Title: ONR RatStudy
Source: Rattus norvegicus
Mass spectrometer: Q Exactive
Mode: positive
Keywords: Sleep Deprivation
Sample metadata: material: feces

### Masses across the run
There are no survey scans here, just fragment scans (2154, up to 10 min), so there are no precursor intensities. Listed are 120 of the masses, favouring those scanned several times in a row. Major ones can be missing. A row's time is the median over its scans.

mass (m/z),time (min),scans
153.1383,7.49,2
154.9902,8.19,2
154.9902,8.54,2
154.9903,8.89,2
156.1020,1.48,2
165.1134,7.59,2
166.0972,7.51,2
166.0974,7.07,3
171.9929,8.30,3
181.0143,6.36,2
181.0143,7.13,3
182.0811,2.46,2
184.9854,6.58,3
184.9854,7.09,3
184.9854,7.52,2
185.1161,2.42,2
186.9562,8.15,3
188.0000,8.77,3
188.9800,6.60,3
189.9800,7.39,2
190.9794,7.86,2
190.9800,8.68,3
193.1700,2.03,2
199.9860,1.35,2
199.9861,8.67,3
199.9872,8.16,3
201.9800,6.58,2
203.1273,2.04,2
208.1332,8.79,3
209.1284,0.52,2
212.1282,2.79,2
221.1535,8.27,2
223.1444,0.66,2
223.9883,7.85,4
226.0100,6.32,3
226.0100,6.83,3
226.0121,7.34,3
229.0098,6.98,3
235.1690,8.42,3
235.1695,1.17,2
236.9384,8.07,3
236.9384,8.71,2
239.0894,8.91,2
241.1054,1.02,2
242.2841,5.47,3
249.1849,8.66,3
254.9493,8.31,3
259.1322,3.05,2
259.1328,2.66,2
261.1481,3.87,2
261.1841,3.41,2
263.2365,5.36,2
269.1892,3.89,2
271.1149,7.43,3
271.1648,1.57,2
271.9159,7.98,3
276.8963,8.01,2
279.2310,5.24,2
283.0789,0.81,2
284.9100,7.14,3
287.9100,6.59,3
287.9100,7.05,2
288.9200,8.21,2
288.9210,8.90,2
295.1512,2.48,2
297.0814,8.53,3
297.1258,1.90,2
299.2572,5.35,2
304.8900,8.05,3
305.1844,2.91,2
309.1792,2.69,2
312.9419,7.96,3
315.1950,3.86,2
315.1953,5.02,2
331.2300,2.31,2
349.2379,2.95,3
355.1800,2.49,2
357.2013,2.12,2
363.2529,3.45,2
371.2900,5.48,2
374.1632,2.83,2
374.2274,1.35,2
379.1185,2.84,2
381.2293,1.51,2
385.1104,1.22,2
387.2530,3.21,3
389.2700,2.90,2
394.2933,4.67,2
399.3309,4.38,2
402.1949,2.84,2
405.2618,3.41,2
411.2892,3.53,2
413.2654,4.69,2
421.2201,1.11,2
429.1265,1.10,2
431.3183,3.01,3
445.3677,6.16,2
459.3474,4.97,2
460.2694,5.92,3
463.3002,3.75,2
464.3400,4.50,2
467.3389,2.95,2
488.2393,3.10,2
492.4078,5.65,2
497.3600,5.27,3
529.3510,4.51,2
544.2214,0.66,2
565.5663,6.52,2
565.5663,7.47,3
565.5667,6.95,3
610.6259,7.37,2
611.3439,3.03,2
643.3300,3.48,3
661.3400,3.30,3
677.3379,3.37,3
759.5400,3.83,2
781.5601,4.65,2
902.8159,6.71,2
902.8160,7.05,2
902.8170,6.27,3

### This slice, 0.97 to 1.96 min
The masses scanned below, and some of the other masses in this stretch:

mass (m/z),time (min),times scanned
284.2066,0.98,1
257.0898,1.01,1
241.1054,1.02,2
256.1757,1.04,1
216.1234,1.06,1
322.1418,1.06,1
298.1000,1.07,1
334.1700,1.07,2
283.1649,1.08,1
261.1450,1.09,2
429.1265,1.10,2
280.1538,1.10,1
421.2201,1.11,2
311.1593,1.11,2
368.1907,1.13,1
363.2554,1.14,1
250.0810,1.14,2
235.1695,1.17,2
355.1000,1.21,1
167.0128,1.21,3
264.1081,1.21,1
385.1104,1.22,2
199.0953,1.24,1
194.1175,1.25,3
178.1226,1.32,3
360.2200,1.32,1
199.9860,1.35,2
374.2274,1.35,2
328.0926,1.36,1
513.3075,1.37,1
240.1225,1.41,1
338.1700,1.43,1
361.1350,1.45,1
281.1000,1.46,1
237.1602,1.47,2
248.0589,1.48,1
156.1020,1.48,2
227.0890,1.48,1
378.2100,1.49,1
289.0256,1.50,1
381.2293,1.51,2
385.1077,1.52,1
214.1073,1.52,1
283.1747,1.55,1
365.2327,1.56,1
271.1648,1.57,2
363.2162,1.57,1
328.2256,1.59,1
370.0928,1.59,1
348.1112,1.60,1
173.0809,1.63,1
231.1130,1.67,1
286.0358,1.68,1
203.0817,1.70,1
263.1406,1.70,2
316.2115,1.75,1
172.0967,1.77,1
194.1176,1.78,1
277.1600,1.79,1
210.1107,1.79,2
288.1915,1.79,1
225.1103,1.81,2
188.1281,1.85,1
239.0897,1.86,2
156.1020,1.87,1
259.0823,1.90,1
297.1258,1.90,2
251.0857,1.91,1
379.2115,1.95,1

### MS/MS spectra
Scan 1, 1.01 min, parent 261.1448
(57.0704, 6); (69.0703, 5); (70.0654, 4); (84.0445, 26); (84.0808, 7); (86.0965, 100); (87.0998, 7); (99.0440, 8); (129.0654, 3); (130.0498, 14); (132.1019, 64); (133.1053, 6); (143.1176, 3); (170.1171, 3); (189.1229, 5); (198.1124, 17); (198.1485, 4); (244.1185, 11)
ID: C11H20N2O5, seen as [M+H]+. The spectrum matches gamma-Glutamylleucine, CC(C)CC(N=C(O)CCC(N)C(=O)O)C(=O)O (MSI level 2). Stereochemistry is not determined. Class: Organic acids and derivatives > Carboxylic acids and derivatives.
Peaks:
  84.0445 C4H6NO+
  86.0965 C5H12N+
  130.0498 C5H8NO3+
  132.1019 C6H14NO2+
  170.1171 C9H16NO2+ loss of C2H5NO3
  198.1124 C10H16NO3+ loss of CH5NO2
  244.1185 C11H18NO5+ loss of NH3

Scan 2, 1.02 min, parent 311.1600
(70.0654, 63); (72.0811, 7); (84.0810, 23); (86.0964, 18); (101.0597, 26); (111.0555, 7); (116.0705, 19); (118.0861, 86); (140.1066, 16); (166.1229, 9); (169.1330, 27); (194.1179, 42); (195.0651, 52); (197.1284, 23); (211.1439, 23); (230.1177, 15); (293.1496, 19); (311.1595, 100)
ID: Ion formula C15H23N2O5+; adduct and structure open. Confidence 0.99.
Peaks:
  70.0654 C4H8N+
  72.0811 C4H10N+
  84.0810 C5H10N+
  86.0964 C5H12N+
  101.0597 C5H9O2+
  111.0555 C5H7N2O+
  116.0705 C5H10NO2+
  118.0861 C5H12NO2+
  140.1066 C8H14NO+
  166.1229 C10H16NO+
  169.1330 C9H17N2O+
  194.1179 C11H16NO2+
  195.0651 C10H11O4+
  197.1284 C10H17N2O2+
  211.1439 C11H19N2O2+
  230.1177 C14H16NO2+
  293.1496 C15H21N2O4+ loss of H2O
  311.1595 C15H23N2O5+ (precursor)

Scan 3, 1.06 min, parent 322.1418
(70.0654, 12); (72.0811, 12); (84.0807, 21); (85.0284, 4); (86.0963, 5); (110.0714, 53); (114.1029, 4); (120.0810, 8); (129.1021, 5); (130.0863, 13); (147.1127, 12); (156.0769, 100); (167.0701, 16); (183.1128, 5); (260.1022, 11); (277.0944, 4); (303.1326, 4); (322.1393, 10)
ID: C15H20N3O5+; most likely C15H19N3O5 as [M+H]+. No structure assigned. Confidence 0.97. Class: Carboxylic acids and derivatives.
Peaks:
  70.0654 C4H8N+
  72.0811 C4H10N+
  84.0807 C5H10N+
  86.0963 C5H12N+
  110.0714 C5H8N3+
  114.1029 C5H12N3+
  120.0810 C8H10N+
  129.1021 C6H13N2O+
  130.0863 C6H12NO2+
  147.1127 C6H15N2O2+
  156.0769 C6H10N3O2+
  167.0701 C9H11O3+
  183.1128 C9H15N2O2+
  260.1022 C13H14N3O3+ loss of C2H6O2
  322.1393 C15H20N3O5+ (precursor)
Possible structures for C15H19N3O5 [M+H]+ (probability):
  COc1cc(CNC(Cc2cnc[nH]2)C(=O)O)cc(OC)c1O, p=15%
  other, p=85%

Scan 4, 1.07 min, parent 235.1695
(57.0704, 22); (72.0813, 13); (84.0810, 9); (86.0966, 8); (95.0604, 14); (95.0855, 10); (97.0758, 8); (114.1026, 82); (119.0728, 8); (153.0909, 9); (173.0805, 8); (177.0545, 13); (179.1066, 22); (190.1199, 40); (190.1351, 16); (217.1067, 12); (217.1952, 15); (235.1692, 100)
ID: Precursor loses C4H8 to 179.1066. Fragments with one fitting formula: 95.0855 C7H11+, 86.0966 C5H12N+, 84.0810 C5H10N+, 72.0813 C4H10N+, 57.0704 C4H9+. No formula scored well. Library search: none.

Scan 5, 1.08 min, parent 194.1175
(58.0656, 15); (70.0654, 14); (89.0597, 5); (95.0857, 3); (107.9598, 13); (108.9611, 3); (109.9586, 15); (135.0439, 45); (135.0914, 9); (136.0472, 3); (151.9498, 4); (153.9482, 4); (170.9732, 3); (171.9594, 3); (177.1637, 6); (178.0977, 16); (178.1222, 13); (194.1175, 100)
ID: C11H16NO2+; most likely C11H15NO2 as [M+H]+. No structure assigned. Confidence 0.85.
Peaks:
  58.0656 C3H8N+
  70.0654 C4H8N+
  95.0857 C7H11+ loss of C4H5NO2
  135.0439 C8H7O2+ loss of C3H9N
  194.1175 C11H16NO2+ (precursor)

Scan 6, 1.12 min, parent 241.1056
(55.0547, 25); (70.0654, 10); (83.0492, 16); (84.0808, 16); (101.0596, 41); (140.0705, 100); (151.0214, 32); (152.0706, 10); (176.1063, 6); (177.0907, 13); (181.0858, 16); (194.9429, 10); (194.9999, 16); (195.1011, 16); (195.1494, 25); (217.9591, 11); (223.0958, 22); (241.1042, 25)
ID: Precursor loses H2O to 223.0958, CH2O2 to 195.1011, C2H4O2 to 181.0858, CH2O2 + H2O to 177.0907. Fragments with one fitting formula: 84.0808 C5H10N+, 70.0654 C4H8N+, 55.0547 C4H7+. No formula scored well. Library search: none.

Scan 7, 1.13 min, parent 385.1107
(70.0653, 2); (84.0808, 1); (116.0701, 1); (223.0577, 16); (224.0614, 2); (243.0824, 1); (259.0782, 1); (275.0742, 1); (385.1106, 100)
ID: Precursor loses C6H10O5 to 223.0577. Fragments with one fitting formula: 84.0808 C5H10N+, 70.0653 C4H8N+. Candidate ion formulas, none certain: C22H17N4OS+, score 0.10. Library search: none.

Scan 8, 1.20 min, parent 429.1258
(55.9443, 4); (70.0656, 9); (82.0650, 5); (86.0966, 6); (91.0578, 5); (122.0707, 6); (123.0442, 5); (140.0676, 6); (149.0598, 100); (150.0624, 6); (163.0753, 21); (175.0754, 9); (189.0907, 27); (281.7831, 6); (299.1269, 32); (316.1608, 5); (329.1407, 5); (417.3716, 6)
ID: Fragments with one fitting formula: 122.0707 C6H8N3+, 86.0966 C5H12N+, 82.0650 C5H8N+, 70.0656 C4H8N+. Candidate ion formulas, none certain: C17H17N8O6+, score 0.09. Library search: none.

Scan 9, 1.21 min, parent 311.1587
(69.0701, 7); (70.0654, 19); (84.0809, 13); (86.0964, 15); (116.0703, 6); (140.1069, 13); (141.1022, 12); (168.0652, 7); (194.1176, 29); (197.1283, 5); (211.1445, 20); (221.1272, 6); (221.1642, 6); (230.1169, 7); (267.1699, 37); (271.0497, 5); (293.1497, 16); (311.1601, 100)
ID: Best ion formula, uncertain: C15H23N2O5+. A better scan would help confirm this. Confidence 0.63.
Peaks:
  69.0701 C5H9+
  70.0654 C4H8N+
  84.0809 C5H10N+
  86.0964 C5H12N+
  116.0703 C5H10NO2+
  140.1069 C8H14NO+
  141.1022 C7H13N2O+
  168.0652 C8H10NO3+
  194.1176 C11H16NO2+
  197.1283 C10H17N2O2+
  211.1445 C11H19N2O2+
  221.1272 C12H17N2O2+ loss of C3H6O3
  221.1642 C13H21N2O+ loss of C2H2O4
  230.1169 C14H16NO2+
  267.1699 C14H23N2O3+ loss of CO2
  293.1497 C15H21N2O4+ loss of H2O
  311.1601 C15H23N2O5+ (precursor)

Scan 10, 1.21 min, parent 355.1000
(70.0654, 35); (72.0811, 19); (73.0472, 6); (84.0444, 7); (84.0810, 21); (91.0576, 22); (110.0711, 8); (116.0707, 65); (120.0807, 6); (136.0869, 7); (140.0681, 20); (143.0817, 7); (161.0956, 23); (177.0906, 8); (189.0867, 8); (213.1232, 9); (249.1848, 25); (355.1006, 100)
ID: Fragments with one fitting formula: 120.0807 C8H10N+, 116.0707 C5H10NO2+, 84.0810 C5H10N+, 84.0444 C4H6NO+, 72.0811 C4H10N+, 70.0654 C4H8N+. No formula scored well. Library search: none.

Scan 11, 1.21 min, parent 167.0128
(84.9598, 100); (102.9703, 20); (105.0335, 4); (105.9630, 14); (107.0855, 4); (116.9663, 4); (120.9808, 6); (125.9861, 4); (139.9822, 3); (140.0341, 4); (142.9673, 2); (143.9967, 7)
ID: Reads as inorganic or metal-containing ion. Confidence 0.80.

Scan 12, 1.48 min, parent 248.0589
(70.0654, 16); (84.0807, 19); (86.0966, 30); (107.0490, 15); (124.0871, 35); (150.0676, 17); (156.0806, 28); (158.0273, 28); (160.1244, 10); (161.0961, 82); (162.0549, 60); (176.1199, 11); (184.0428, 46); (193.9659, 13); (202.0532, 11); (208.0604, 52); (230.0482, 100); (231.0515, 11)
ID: Precursor loses H2O to 230.0482, CH2O2 to 202.0532, CH2O2 + H2O to 184.0428. Fragments with one fitting formula: 156.0806 C11H10N+, 86.0966 C5H12N+, 84.0807 C5H10N+, 70.0654 C4H8N+. No formula scored well. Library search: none.

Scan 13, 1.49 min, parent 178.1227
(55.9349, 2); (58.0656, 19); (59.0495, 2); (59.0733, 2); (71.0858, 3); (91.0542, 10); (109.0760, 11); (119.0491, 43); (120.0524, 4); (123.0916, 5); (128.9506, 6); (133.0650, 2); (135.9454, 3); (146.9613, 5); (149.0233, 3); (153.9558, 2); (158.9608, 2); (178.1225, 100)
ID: C11H16NO+; most likely C11H16NO as [M]+. No structure assigned. Confidence 0.82.
Peaks:
  58.0656 C3H8N+
  71.0858 C5H11+
  91.0542 C7H7+ loss of C4H9NO
  119.0491 C8H7O+ loss of C3H9N
  178.1225 C11H16NO+ (precursor)
Possible structures for C11H16NO [M]+ (probability):
  (2-formylphenyl)methyl-trimethylazanium, C[N+](C)(C)Cc1ccccc1C=O, p=35%
  trimethyl(phenacyl)azanium, C[N+](C)(C)CC(=O)c1ccccc1, p=14%
  (3-formylphenyl)methyl-trimethylazanium, C[N+](C)(C)Cc1cccc(C=O)c1, p=12%
  (4-formylphenyl)methyl-trimethylazanium, C[N+](C)(C)Cc1ccc(C=O)cc1, p=10%
  other, p=29%

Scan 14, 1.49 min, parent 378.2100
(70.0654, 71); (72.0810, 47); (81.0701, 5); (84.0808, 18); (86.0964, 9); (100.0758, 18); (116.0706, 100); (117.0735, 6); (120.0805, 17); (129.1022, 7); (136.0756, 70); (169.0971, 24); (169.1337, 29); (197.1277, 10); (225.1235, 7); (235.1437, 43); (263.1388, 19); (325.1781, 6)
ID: Fragments with one fitting formula: 120.0805 C8H10N+, 116.0706 C5H10NO2+, 86.0964 C5H12N+, 84.0808 C5H10N+, 81.0701 C6H9+, 72.0810 C4H10N+, 70.0654 C4H8N+. No formula scored well. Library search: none.

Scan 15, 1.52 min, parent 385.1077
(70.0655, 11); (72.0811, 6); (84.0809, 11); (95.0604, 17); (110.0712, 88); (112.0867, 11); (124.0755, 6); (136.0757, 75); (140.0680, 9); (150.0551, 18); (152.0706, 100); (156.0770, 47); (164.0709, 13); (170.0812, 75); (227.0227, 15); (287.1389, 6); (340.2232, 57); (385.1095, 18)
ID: Fragments with one fitting formula: 112.0867 C5H10N3+, 95.0604 C5H7N2+, 84.0809 C5H10N+, 72.0811 C4H10N+, 70.0655 C4H8N+. Candidate ion formulas, none certain: C17H17N6O3S+, score 0.13. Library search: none.

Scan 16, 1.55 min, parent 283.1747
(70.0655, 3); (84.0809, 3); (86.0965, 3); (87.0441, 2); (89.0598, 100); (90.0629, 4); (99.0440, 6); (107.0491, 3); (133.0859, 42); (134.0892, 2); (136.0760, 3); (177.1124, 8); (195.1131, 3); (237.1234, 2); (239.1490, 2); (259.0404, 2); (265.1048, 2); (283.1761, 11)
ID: [M+H]+, C12H26O7, C(CO)OCCOCCOCCOCCOCCO, Hexaethylene glycol [level 2]. (Organic oxygen compounds > Organooxygen compounds).
Peaks:
  87.0441 C4H7O2+
  89.0598 C4H9O2+
  177.1124 C8H17O4+
  239.1490 C10H23O6+ loss of C2H4O
  283.1761 C12H27O7+ (precursor)

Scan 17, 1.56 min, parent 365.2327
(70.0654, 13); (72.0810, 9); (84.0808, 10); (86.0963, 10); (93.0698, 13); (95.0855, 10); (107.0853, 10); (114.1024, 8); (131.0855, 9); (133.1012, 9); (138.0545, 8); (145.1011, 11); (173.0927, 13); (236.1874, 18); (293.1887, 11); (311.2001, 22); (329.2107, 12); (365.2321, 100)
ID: Precursor loses 2 H2O to 329.2107, 3 H2O to 311.2001. Fragments with one fitting formula: 145.1011 C11H13+, 131.0855 C10H11+, 107.0853 C8H11+, 95.0855 C7H11+, 93.0698 C7H9+, 86.0963 C5H12N+, 84.0808 C5H10N+, 72.0810 C4H10N+, 70.0654 C4H8N+. No formula scored well. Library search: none.

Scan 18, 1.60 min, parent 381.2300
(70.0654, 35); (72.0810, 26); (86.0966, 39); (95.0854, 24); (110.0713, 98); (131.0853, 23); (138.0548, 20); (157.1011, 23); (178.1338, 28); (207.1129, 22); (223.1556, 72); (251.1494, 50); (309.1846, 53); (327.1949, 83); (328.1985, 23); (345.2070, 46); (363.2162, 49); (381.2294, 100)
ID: Fragments with one fitting formula: 157.1011 C12H13+, 131.0853 C10H11+, 95.0854 C7H11+, 86.0966 C5H12N+, 72.0810 C4H10N+, 70.0654 C4H8N+. Candidate ion formulas, none certain: C22H29N4O2+, score 0.14. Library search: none.

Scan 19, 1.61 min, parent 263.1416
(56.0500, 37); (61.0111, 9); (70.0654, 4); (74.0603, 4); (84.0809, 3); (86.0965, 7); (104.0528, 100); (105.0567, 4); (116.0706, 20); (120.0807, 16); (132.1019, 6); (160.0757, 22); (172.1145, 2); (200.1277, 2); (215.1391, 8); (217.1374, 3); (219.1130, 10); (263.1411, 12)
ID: C11H23N2O3S+; most likely C11H22N2O3S as [M+H]+. No structure assigned. Confidence 0.95. Class: Carboxylic acids and derivatives.
Peaks:
  56.0500 C3H6N+
  61.0111 C2H5S+
  70.0654 C4H8N+
  86.0965 C5H12N+
  104.0528 C4H10NS+
  116.0706 C5H10NO2+
  120.0807 C8H10N+
  132.1019 C6H14NO2+
  215.1391 C10H19N2O3+ loss of CH4S
  263.1411 C11H23N2O3S+ (precursor)

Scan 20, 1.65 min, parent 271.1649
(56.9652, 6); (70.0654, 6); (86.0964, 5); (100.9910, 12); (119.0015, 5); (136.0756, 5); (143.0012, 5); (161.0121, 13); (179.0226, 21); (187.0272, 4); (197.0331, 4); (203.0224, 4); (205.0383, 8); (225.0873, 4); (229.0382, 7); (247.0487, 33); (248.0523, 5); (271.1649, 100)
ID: Fragments with one fitting formula: 86.0964 C5H12N+, 70.0654 C4H8N+. No formula scored well. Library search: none.

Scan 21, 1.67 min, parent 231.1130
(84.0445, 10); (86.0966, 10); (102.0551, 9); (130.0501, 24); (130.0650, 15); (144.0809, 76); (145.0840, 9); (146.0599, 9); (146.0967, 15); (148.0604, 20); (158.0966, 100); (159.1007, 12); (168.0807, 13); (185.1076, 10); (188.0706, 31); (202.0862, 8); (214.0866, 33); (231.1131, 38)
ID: [M+H]+ of C13H14N2O2. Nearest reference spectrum Tetrahydroharman-3-carboxylic acid, CC1NC(C(=O)O)Cc2c1[nH]c1ccccc21; the fit is partial, so an isomer is as likely. Class: Alkaloids and derivatives > Harmala alkaloids.
Peaks:
  102.0551 C4H8NO2+
  130.0650 C9H8N+
  144.0809 C10H10N+ loss of C3H5NO2
  146.0599 C9H8NO+ loss of C4H7NO
  158.0966 C11H12N+ loss of C2H3NO2
  168.0807 C12H10N+ loss of CH5NO2
  185.1076 C12H13N2+ loss of CH2O2
  188.0706 C11H10NO2+ loss of C2H5N
  214.0866 C13H12NO2+ loss of NH3
  231.1131 C13H15N2O2+ (precursor)

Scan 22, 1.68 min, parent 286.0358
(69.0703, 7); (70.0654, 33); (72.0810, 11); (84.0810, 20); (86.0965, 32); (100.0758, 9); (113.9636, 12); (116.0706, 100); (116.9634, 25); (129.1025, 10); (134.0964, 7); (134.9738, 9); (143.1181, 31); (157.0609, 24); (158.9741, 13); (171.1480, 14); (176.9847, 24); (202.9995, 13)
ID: Fragments with one fitting formula: 84.0810 C5H10N+, 72.0810 C4H10N+, 70.0654 C4H8N+, 69.0703 C5H9+. No formula scored well. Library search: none.

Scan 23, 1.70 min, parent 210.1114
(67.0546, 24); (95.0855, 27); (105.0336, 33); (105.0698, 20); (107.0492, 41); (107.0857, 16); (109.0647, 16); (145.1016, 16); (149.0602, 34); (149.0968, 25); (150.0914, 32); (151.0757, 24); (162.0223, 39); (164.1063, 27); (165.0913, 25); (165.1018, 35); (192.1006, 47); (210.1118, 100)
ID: Best ion formula, uncertain: C11H16NO3+. Confidence 0.53.
Peaks:
  67.0546 C5H7+
  95.0855 C7H11+
  105.0336 C7H5O+
  105.0698 C8H9+
  107.0492 C7H7O+
  107.0857 C8H11+
  109.0647 C7H9O+
  149.0602 C9H9O2+ loss of C2H7NO
  149.0968 C10H13O+ loss of CH3NO2
  150.0914 C9H12NO+ loss of C2H4O2
  151.0757 C9H11O2+ loss of C2H5NO
  164.1063 C10H14NO+ loss of CH2O2
  165.0913 C10H13O2+ loss of CH3NO
  210.1118 C11H16NO3+ (precursor)

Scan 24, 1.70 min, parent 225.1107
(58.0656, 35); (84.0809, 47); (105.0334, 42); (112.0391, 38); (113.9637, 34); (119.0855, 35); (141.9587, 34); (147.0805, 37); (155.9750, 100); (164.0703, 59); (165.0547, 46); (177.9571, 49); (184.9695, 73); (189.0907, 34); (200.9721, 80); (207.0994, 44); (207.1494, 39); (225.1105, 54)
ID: Precursor loses H2O to 207.0994, 2 H2O to 189.0907. Fragments with one fitting formula: 119.0855 C9H11+, 84.0809 C5H10N+, 58.0656 C3H8N+. No formula scored well. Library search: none.

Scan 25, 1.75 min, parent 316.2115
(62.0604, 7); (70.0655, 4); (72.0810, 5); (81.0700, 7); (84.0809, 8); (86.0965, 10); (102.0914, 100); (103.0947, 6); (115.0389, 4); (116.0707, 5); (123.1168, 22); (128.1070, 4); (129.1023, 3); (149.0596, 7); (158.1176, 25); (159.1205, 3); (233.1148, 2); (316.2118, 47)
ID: C16H30NO5+; most likely C16H29NO5 as [M+H]+. No structure assigned. Confidence 0.94. Class: Fatty Acyls.
Peaks:
  62.0604 C2H8NO+
  70.0655 C4H8N+
  72.0810 C4H10N+
  81.0700 C6H9+
  84.0809 C5H10N+
  86.0965 C5H12N+
  102.0914 C5H12NO+
  116.0707 C5H10NO2+
  123.1168 C9H15+
  128.1070 C7H14NO+
  149.0596 C9H9O2+
  158.1176 C8H16NO2+
  316.2118 C16H30NO5+ (precursor)
Possible structures for C16H29NO5 [M+H]+ (probability):
  COC(=O)CCC(=O)OCCN1C(C)(C)CC(O)CC1(C)C, p=10%
  CC1(C)CC(OC(=O)CCCC(=O)O)CC(C)(C)N1CCO (in silico), p=4%
  COC(=O)CCC(=O)OC1CC(C)(C)N(CCO)C(C)(C)C1 (in silico), p=4%
  other, p=82%

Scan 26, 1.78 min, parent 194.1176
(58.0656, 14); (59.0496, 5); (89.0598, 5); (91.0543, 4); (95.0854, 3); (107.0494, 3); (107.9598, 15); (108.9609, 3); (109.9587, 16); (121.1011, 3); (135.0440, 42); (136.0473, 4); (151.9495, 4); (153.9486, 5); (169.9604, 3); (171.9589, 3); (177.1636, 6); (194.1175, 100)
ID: C11H16NO2+; most likely C11H15NO2 as [M+H]+. No structure assigned. Confidence 0.88.
Peaks:
  58.0656 C3H8N+
  59.0496 C3H7O+
  91.0543 C7H7+
  95.0854 C7H11+ loss of C4H5NO2
  107.0494 C7H7O+ loss of C4H9NO
  135.0440 C8H7O2+ loss of C3H9N
  194.1175 C11H16NO2+ (precursor)

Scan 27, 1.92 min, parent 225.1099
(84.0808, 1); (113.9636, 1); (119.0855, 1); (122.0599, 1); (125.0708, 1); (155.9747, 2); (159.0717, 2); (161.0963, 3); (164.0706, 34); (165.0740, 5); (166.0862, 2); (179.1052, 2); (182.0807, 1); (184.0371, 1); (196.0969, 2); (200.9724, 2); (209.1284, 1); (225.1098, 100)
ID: Ion formula C10H18NaO4+; adduct and structure open. This ion alone may not settle the call.

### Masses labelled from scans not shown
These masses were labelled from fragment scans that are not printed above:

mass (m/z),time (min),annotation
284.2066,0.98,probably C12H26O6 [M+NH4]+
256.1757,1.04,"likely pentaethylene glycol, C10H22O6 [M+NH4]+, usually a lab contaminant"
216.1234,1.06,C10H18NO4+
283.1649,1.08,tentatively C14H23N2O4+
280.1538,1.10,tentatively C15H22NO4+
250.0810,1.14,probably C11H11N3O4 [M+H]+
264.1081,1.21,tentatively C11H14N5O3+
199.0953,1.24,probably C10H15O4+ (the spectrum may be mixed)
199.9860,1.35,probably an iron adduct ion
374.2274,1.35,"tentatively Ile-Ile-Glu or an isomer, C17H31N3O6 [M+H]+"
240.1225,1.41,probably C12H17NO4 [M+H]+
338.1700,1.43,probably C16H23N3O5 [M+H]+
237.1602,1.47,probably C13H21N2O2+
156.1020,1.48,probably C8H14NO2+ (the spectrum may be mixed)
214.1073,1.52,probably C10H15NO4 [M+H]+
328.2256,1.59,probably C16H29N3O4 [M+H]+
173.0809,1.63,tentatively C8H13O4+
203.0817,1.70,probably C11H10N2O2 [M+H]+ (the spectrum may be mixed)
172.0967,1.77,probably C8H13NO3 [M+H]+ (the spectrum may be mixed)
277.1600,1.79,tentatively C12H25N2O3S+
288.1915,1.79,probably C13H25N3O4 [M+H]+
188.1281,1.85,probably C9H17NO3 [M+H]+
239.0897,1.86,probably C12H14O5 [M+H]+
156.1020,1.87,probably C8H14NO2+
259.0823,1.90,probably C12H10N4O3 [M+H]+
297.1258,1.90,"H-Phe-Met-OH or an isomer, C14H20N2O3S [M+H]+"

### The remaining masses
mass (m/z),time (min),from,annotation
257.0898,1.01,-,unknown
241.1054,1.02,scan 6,unknown
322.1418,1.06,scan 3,probably C15H19N3O5 [M+H]+
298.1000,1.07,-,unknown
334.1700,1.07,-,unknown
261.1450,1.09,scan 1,"putatively gamma-Glutamylleucine or an isomer, C11H20N2O5 [M+H]+"
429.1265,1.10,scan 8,unknown
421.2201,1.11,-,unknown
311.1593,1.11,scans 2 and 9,C15H23N2O5+
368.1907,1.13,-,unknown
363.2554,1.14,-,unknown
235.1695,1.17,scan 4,unknown
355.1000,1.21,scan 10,unknown
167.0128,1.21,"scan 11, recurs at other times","probably an inorganic or metal-containing ion (perhaps background, or a peak's tail)"
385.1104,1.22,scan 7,unknown
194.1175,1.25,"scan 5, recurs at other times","probably C11H15NO2 [M+H]+ (perhaps background, or a peak's tail)"
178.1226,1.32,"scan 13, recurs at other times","probably C11H16NO [M]+ (perhaps background, or a peak's tail)"
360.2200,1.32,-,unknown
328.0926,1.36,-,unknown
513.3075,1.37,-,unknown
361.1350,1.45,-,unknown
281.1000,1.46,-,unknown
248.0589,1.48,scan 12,unknown
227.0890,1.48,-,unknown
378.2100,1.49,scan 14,unknown
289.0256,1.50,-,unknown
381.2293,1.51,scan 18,unknown
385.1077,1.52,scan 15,unknown
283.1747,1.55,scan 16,"putatively Hexaethylene glycol, C12H26O7 [M+H]+, usually a lab contaminant"
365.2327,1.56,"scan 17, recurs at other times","unknown (perhaps background, or a peak's tail)"
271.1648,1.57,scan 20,unknown
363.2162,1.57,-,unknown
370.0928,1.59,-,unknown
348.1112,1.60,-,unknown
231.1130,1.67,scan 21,"tentatively Tetrahydroharman-3-carboxylic acid or an isomer, C13H14N2O2 [M+H]+"
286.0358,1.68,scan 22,unknown
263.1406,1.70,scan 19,probably C11H22N2O3S [M+H]+
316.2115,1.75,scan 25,probably C16H29NO5 [M+H]+
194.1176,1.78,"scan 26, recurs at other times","probably C11H15NO2 [M+H]+ (perhaps background, or a peak's tail)"
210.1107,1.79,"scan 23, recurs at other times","tentatively C11H16NO3+ (perhaps background, or a peak's tail)"
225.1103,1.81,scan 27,probably C10H18NaO4+
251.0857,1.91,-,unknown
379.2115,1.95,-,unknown